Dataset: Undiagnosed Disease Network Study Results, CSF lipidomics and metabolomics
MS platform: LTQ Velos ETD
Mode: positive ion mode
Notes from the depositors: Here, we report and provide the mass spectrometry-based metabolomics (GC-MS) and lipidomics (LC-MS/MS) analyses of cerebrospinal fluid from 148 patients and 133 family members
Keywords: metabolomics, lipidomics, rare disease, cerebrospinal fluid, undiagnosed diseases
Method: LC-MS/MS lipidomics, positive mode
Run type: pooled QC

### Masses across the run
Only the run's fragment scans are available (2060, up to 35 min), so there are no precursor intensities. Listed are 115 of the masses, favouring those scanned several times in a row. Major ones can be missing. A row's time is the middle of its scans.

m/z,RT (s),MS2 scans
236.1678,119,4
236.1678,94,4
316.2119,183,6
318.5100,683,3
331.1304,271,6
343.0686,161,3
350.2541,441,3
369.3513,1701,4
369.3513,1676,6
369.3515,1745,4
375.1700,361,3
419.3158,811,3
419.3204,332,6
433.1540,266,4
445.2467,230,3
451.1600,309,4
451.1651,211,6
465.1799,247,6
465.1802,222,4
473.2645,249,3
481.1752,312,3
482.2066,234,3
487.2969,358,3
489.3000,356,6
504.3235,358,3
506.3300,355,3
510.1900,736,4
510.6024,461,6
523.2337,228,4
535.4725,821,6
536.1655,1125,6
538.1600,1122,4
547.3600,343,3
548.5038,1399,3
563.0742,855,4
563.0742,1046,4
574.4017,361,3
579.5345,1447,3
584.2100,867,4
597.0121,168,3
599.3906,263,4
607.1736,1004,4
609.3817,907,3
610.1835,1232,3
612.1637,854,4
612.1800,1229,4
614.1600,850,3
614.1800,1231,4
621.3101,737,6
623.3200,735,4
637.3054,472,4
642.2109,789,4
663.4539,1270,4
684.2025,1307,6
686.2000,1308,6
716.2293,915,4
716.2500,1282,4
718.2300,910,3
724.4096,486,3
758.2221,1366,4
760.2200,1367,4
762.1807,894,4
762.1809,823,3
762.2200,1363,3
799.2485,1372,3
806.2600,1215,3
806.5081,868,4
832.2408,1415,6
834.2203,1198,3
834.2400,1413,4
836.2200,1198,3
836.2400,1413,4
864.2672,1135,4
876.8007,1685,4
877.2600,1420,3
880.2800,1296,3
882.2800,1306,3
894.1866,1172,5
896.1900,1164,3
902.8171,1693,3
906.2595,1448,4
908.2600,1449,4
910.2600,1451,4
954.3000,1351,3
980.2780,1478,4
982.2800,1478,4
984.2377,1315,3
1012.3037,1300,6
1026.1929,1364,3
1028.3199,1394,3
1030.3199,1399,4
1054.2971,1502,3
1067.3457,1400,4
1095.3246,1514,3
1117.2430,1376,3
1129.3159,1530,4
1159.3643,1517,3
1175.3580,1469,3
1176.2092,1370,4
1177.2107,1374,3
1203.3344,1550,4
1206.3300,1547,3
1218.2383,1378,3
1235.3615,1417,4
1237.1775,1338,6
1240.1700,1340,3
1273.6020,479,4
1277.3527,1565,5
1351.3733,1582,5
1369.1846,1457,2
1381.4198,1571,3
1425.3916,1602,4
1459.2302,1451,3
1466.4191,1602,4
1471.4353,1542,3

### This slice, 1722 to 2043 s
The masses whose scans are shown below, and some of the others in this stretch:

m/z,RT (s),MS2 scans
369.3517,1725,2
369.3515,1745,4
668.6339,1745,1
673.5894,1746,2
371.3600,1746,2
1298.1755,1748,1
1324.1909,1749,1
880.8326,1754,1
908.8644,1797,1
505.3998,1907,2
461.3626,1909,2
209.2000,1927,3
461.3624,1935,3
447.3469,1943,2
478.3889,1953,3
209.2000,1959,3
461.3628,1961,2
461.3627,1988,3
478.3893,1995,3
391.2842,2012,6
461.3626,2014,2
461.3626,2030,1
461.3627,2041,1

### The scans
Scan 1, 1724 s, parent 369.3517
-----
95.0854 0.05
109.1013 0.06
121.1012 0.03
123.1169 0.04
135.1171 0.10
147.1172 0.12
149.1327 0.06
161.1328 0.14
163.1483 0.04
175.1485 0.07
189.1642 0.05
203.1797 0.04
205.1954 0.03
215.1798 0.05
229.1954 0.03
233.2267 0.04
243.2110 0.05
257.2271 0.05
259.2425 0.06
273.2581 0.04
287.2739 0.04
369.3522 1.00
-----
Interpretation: Composition C27H45+; not identified further.
Peaks:
m/z 95.0854 C7H11+
m/z 109.1013 C8H13+
m/z 121.1012 C9H13+
m/z 123.1169 C9H15+
m/z 135.1171 C10H15+
m/z 147.1172 C11H15+
m/z 149.1327 C11H17+
m/z 161.1328 C12H17+
m/z 163.1483 C12H19+
m/z 175.1485 C13H19+ (loss of C14H26)
m/z 189.1642 C14H21+ (loss of C13H24)
m/z 203.1797 C15H23+ (loss of C12H22)
m/z 205.1954 C15H25+ (loss of C12H20)
m/z 215.1798 C16H23+ (loss of C11H22)
m/z 229.1954 C17H25+ (loss of C10H20)
m/z 233.2267 C17H29+ (loss of C10H16)
m/z 243.2110 C18H27+ (loss of C9H18)
m/z 257.2271 C19H29+ (loss of C8H16)
m/z 259.2425 C19H31+ (loss of C8H14)
m/z 273.2581 C20H33+ (loss of C7H12)
m/z 287.2739 C21H35+ (loss of C6H10)
m/z 369.3522 C27H45+ (precursor)

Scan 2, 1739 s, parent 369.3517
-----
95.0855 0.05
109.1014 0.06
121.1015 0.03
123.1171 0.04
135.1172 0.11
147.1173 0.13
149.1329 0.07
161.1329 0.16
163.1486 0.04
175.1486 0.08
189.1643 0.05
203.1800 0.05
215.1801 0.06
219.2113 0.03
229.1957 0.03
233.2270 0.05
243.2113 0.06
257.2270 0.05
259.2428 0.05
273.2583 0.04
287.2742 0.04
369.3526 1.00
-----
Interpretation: Composition C27H45+; not identified further. Class: Steroids and steroid derivatives.
Peaks:
m/z 95.0855 C7H11+
m/z 109.1014 C8H13+
m/z 121.1015 C9H13+
m/z 123.1171 C9H15+
m/z 135.1172 C10H15+
m/z 147.1173 C11H15+
m/z 149.1329 C11H17+
m/z 161.1329 C12H17+
m/z 163.1486 C12H19+
m/z 175.1486 C13H19+ (loss of C14H26)
m/z 189.1643 C14H21+ (loss of C13H24)
m/z 203.1800 C15H23+ (loss of C12H22)
m/z 215.1801 C16H23+ (loss of C11H22)
m/z 219.2113 C16H27+ (loss of C11H18)
m/z 229.1957 C17H25+ (loss of C10H20)
m/z 233.2270 C17H29+ (loss of C10H16)
m/z 243.2113 C18H27+ (loss of C9H18)
m/z 257.2270 C19H29+ (loss of C8H16)
m/z 259.2428 C19H31+ (loss of C8H14)
m/z 273.2583 C20H33+ (loss of C7H12)
m/z 287.2742 C21H35+ (loss of C6H10)
m/z 369.3526 C27H45+ (precursor)

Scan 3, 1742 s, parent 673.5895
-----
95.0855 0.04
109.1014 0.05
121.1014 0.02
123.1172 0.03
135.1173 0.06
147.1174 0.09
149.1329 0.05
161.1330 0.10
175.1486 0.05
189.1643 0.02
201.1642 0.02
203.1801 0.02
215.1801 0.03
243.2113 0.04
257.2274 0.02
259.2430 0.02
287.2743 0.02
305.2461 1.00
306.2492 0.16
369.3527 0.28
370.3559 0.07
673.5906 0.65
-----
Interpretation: Likely formula C45H78O2 ([M+Na]+, ion C45H78NaO2+).
Peaks:
m/z 109.1014 C8H13+
m/z 135.1173 C10H15+
m/z 147.1174 C11H15+
m/z 149.1329 C11H17+
m/z 161.1330 C12H17+
m/z 175.1486 C13H19+
m/z 305.2461 C18H34NaO2+
m/z 369.3527 C27H45+
m/z 673.5906 C45H78NaO2+ (precursor)

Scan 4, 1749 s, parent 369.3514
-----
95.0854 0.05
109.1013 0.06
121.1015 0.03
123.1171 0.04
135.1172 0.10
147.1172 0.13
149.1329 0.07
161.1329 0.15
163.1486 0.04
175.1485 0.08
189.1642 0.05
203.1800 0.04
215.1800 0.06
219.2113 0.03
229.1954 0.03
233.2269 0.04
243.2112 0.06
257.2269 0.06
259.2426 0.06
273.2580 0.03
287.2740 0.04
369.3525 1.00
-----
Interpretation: Composition C27H45+; not identified further.
Peaks:
m/z 95.0854 C7H11+
m/z 109.1013 C8H13+
m/z 121.1015 C9H13+
m/z 123.1171 C9H15+
m/z 135.1172 C10H15+
m/z 147.1172 C11H15+
m/z 149.1329 C11H17+
m/z 161.1329 C12H17+
m/z 163.1486 C12H19+
m/z 175.1485 C13H19+ (loss of C14H26)
m/z 189.1642 C14H21+ (loss of C13H24)
m/z 203.1800 C15H23+ (loss of C12H22)
m/z 215.1800 C16H23+ (loss of C11H22)
m/z 219.2113 C16H27+ (loss of C11H18)
m/z 229.1954 C17H25+ (loss of C10H20)
m/z 233.2269 C17H29+ (loss of C10H16)
m/z 243.2112 C18H27+ (loss of C9H18)
m/z 257.2269 C19H29+ (loss of C8H16)
m/z 259.2426 C19H31+ (loss of C8H14)
m/z 273.2580 C20H33+ (loss of C7H12)
m/z 287.2740 C21H35+ (loss of C6H10)
m/z 369.3525 C27H45+ (precursor)

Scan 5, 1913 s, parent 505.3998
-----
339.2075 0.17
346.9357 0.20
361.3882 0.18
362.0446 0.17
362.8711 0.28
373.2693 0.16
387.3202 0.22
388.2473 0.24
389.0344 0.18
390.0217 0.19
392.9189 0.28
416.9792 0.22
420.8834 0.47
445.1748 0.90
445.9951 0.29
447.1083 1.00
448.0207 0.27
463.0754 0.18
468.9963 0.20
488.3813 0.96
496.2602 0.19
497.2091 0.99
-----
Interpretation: Tentative composition C30H53N2O4+. A better scan would help confirm this. Much of the strong signal is not assigned to this ion.

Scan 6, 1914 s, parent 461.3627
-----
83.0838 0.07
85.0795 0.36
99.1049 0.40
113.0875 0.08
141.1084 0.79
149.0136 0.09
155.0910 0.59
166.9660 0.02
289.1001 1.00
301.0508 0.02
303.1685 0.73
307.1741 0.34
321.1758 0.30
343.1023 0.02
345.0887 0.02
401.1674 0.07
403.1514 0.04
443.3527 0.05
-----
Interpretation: Tentative composition C29H49O4+. Another ion of the same compound would help confirm this. Much of the strong signal is not assigned to this ion.

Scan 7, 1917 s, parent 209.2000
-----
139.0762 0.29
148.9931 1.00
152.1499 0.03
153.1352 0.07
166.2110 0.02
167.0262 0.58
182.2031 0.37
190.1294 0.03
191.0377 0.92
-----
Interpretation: Reads as siloxane background ion. A better scan would help confirm this.

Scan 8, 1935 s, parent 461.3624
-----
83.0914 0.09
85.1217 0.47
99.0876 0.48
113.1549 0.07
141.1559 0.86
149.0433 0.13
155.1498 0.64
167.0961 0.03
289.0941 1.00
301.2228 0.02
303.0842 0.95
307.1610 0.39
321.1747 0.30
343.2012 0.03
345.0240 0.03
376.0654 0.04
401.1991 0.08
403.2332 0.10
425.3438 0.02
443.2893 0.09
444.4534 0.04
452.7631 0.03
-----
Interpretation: Tentative composition C29H49O4+. Another ion of the same compound would help confirm this. Much of the strong signal is not assigned to this ion.

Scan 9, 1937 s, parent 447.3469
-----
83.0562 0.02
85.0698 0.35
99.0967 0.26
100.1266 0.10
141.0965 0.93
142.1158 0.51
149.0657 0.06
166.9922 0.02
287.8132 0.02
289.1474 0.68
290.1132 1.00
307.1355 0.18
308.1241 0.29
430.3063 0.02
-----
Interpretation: Tentative composition C28H47O4+. A better scan would help confirm this. Much of the strong signal is not assigned to this ion.

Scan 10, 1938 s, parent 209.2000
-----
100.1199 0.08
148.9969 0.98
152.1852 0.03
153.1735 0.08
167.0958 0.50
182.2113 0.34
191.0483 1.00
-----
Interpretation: Reads as siloxane background ion. A better scan would help confirm this.

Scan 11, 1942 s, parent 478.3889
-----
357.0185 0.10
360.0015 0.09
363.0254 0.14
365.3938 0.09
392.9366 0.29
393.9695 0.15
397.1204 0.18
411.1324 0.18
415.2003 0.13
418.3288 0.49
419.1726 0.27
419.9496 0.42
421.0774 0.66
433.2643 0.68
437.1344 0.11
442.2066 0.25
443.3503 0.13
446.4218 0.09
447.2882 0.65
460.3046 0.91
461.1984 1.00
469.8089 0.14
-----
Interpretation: Tentative composition C29H52NO4+. A better scan would help confirm this. Much of the strong signal is not assigned to this ion.

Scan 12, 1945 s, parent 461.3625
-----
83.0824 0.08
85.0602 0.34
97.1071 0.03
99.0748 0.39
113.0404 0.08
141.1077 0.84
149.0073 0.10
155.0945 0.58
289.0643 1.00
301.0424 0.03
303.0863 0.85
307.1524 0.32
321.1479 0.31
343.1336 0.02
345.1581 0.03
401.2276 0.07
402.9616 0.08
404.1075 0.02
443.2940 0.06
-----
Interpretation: Tentative composition C29H49O4+. A better scan would help confirm this. Much of the strong signal is not assigned to this ion.

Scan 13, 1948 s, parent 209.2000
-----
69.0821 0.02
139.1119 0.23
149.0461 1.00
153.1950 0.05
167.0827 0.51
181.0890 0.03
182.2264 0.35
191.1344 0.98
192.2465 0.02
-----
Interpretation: No confident match or formula.

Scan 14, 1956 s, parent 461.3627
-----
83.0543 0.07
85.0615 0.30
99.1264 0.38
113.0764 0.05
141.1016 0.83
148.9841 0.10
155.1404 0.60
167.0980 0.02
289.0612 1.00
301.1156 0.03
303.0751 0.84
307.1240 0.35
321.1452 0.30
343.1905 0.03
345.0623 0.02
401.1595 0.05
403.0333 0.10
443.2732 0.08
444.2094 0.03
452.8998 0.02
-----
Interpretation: Tentative composition C29H49O4+. A better scan would help confirm this. Much of the strong signal is not assigned to this ion.

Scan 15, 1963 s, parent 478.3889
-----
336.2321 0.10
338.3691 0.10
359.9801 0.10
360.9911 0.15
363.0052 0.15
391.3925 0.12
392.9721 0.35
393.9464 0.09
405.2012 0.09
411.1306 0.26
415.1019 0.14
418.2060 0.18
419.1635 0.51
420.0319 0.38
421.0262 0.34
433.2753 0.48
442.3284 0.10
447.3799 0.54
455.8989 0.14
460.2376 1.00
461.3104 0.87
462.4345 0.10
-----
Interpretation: Tentative composition C29H52NO4+. Much of the strong signal is not assigned to this ion.

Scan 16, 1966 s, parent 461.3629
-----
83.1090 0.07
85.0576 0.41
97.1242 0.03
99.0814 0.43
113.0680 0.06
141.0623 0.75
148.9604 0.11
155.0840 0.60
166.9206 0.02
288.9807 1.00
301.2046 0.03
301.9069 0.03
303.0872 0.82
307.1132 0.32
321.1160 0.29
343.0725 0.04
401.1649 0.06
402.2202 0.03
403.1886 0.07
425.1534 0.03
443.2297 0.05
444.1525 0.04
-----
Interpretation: Tentative composition C29H49O4+. A better scan would help confirm this. Much of the strong signal is not assigned to this ion.

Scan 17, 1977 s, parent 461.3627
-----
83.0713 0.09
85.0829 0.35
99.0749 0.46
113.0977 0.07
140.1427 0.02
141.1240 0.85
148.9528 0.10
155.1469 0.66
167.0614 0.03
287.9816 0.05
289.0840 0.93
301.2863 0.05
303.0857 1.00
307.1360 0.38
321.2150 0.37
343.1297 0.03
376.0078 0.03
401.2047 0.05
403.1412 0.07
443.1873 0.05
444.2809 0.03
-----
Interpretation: Tentative composition C29H49O4+. A better scan would help confirm this. Much of the strong signal is not assigned to this ion.

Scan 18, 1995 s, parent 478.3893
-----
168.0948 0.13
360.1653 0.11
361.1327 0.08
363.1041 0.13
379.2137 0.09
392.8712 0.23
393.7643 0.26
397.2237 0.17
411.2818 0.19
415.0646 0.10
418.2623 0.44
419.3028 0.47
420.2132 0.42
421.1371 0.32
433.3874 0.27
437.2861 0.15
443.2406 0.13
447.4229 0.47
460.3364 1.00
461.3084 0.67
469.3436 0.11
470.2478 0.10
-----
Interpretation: Tentative composition C29H52NO4+. A better scan would help confirm this. Much of the strong signal is not assigned to this ion.

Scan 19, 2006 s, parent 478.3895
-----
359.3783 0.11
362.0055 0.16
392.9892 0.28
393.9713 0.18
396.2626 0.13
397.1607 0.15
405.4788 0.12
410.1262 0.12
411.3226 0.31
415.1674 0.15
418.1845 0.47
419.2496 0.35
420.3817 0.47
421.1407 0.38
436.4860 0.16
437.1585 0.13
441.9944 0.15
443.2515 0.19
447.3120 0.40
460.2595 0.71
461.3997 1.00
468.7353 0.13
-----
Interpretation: Tentative composition C29H52NO4+. A better scan would help confirm this. Much of the strong signal is not assigned to this ion.

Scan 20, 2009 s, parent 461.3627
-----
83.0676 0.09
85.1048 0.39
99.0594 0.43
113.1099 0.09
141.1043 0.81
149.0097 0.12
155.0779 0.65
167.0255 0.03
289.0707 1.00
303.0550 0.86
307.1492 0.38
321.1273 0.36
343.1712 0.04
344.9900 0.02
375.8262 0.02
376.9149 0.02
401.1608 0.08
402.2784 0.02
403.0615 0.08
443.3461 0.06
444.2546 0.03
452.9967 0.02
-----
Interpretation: Tentative composition C29H49O4+. Another ion of the same compound would help confirm this. Much of the strong signal is not assigned to this ion.

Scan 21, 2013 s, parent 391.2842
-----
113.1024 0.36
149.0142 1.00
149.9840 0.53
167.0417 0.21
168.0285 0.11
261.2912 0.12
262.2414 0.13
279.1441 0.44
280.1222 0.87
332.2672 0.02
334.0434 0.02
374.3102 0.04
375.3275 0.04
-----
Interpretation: Tentative composition C24H39O4+. A better scan would help confirm this. Much of the strong signal is not assigned to this ion.

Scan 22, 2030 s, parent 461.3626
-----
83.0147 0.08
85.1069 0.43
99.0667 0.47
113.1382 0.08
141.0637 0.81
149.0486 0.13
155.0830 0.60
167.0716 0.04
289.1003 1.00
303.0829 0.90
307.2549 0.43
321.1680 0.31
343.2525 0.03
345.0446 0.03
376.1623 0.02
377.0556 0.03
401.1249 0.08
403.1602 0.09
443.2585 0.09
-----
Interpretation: Tentative composition C29H49O4+. Another ion of the same compound would help confirm this. Much of the strong signal is not assigned to this ion.

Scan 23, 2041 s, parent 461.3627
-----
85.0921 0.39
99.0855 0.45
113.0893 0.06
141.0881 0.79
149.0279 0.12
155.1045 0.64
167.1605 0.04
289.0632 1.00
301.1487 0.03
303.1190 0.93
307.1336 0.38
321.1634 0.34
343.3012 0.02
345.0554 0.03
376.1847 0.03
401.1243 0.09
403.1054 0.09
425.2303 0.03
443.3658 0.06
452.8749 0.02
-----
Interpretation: Tentative composition C29H49O4+. Another ion of the same compound would help confirm this. Much of the strong signal is not assigned to this ion.

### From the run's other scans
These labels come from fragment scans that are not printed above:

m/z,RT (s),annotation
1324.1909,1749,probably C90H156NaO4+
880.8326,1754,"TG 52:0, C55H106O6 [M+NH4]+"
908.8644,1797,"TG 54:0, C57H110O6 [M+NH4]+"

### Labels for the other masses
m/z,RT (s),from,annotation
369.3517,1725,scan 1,C27H45+
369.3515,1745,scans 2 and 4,C27H45+
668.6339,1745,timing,probably [M+NH4]+ of the molecule that gives 673.5894 (C45H78O2)
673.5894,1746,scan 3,probably C45H78O2 [M+Na]+
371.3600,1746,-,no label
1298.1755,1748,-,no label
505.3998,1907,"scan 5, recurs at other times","tentatively C30H53N2O4+ (the spectrum may be mixed) (perhaps background, or a peak's tail)"
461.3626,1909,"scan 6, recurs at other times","tentatively C29H49O4+ (the spectrum may be mixed) (perhaps background, or a peak's tail)"
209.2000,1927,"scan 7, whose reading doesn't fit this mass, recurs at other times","no label (perhaps background, or a peak's tail)"
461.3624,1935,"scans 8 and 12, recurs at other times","tentatively C29H49O4+ (the spectrum may be mixed) (perhaps background, or a peak's tail)"
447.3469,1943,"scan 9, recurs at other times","tentatively C28H47O4+ (the spectrum may be mixed) (perhaps background, or a peak's tail)"
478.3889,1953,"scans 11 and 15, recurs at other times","tentatively C29H52NO4+ (the spectrum may be mixed) (perhaps background, or a peak's tail)"
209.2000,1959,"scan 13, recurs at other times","no label (perhaps background, or a peak's tail)"
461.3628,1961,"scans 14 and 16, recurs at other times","tentatively C29H49O4+ (the spectrum may be mixed) (perhaps background, or a peak's tail)"
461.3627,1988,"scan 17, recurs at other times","tentatively C29H49O4+ (the spectrum may be mixed) (perhaps background, or a peak's tail)"
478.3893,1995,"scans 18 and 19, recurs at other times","tentatively C29H52NO4+ (the spectrum may be mixed) (perhaps background, or a peak's tail)"
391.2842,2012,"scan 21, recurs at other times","tentatively C24H39O4+ (the spectrum may be mixed) (perhaps background, or a peak's tail)"
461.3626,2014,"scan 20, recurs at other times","tentatively C29H49O4+ (the spectrum may be mixed) (perhaps background, or a peak's tail)"
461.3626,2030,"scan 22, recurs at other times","tentatively C29H49O4+ (the spectrum may be mixed) (perhaps background, or a peak's tail)"
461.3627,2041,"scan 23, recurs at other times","tentatively C29H49O4+ (the spectrum may be mixed) (perhaps background, or a peak's tail)"

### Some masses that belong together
- At 1746 s, 2 masses probably come from one molecule, C45H78O2: 673.5894 [M+Na]+ and 668.6339 [M+NH4]+.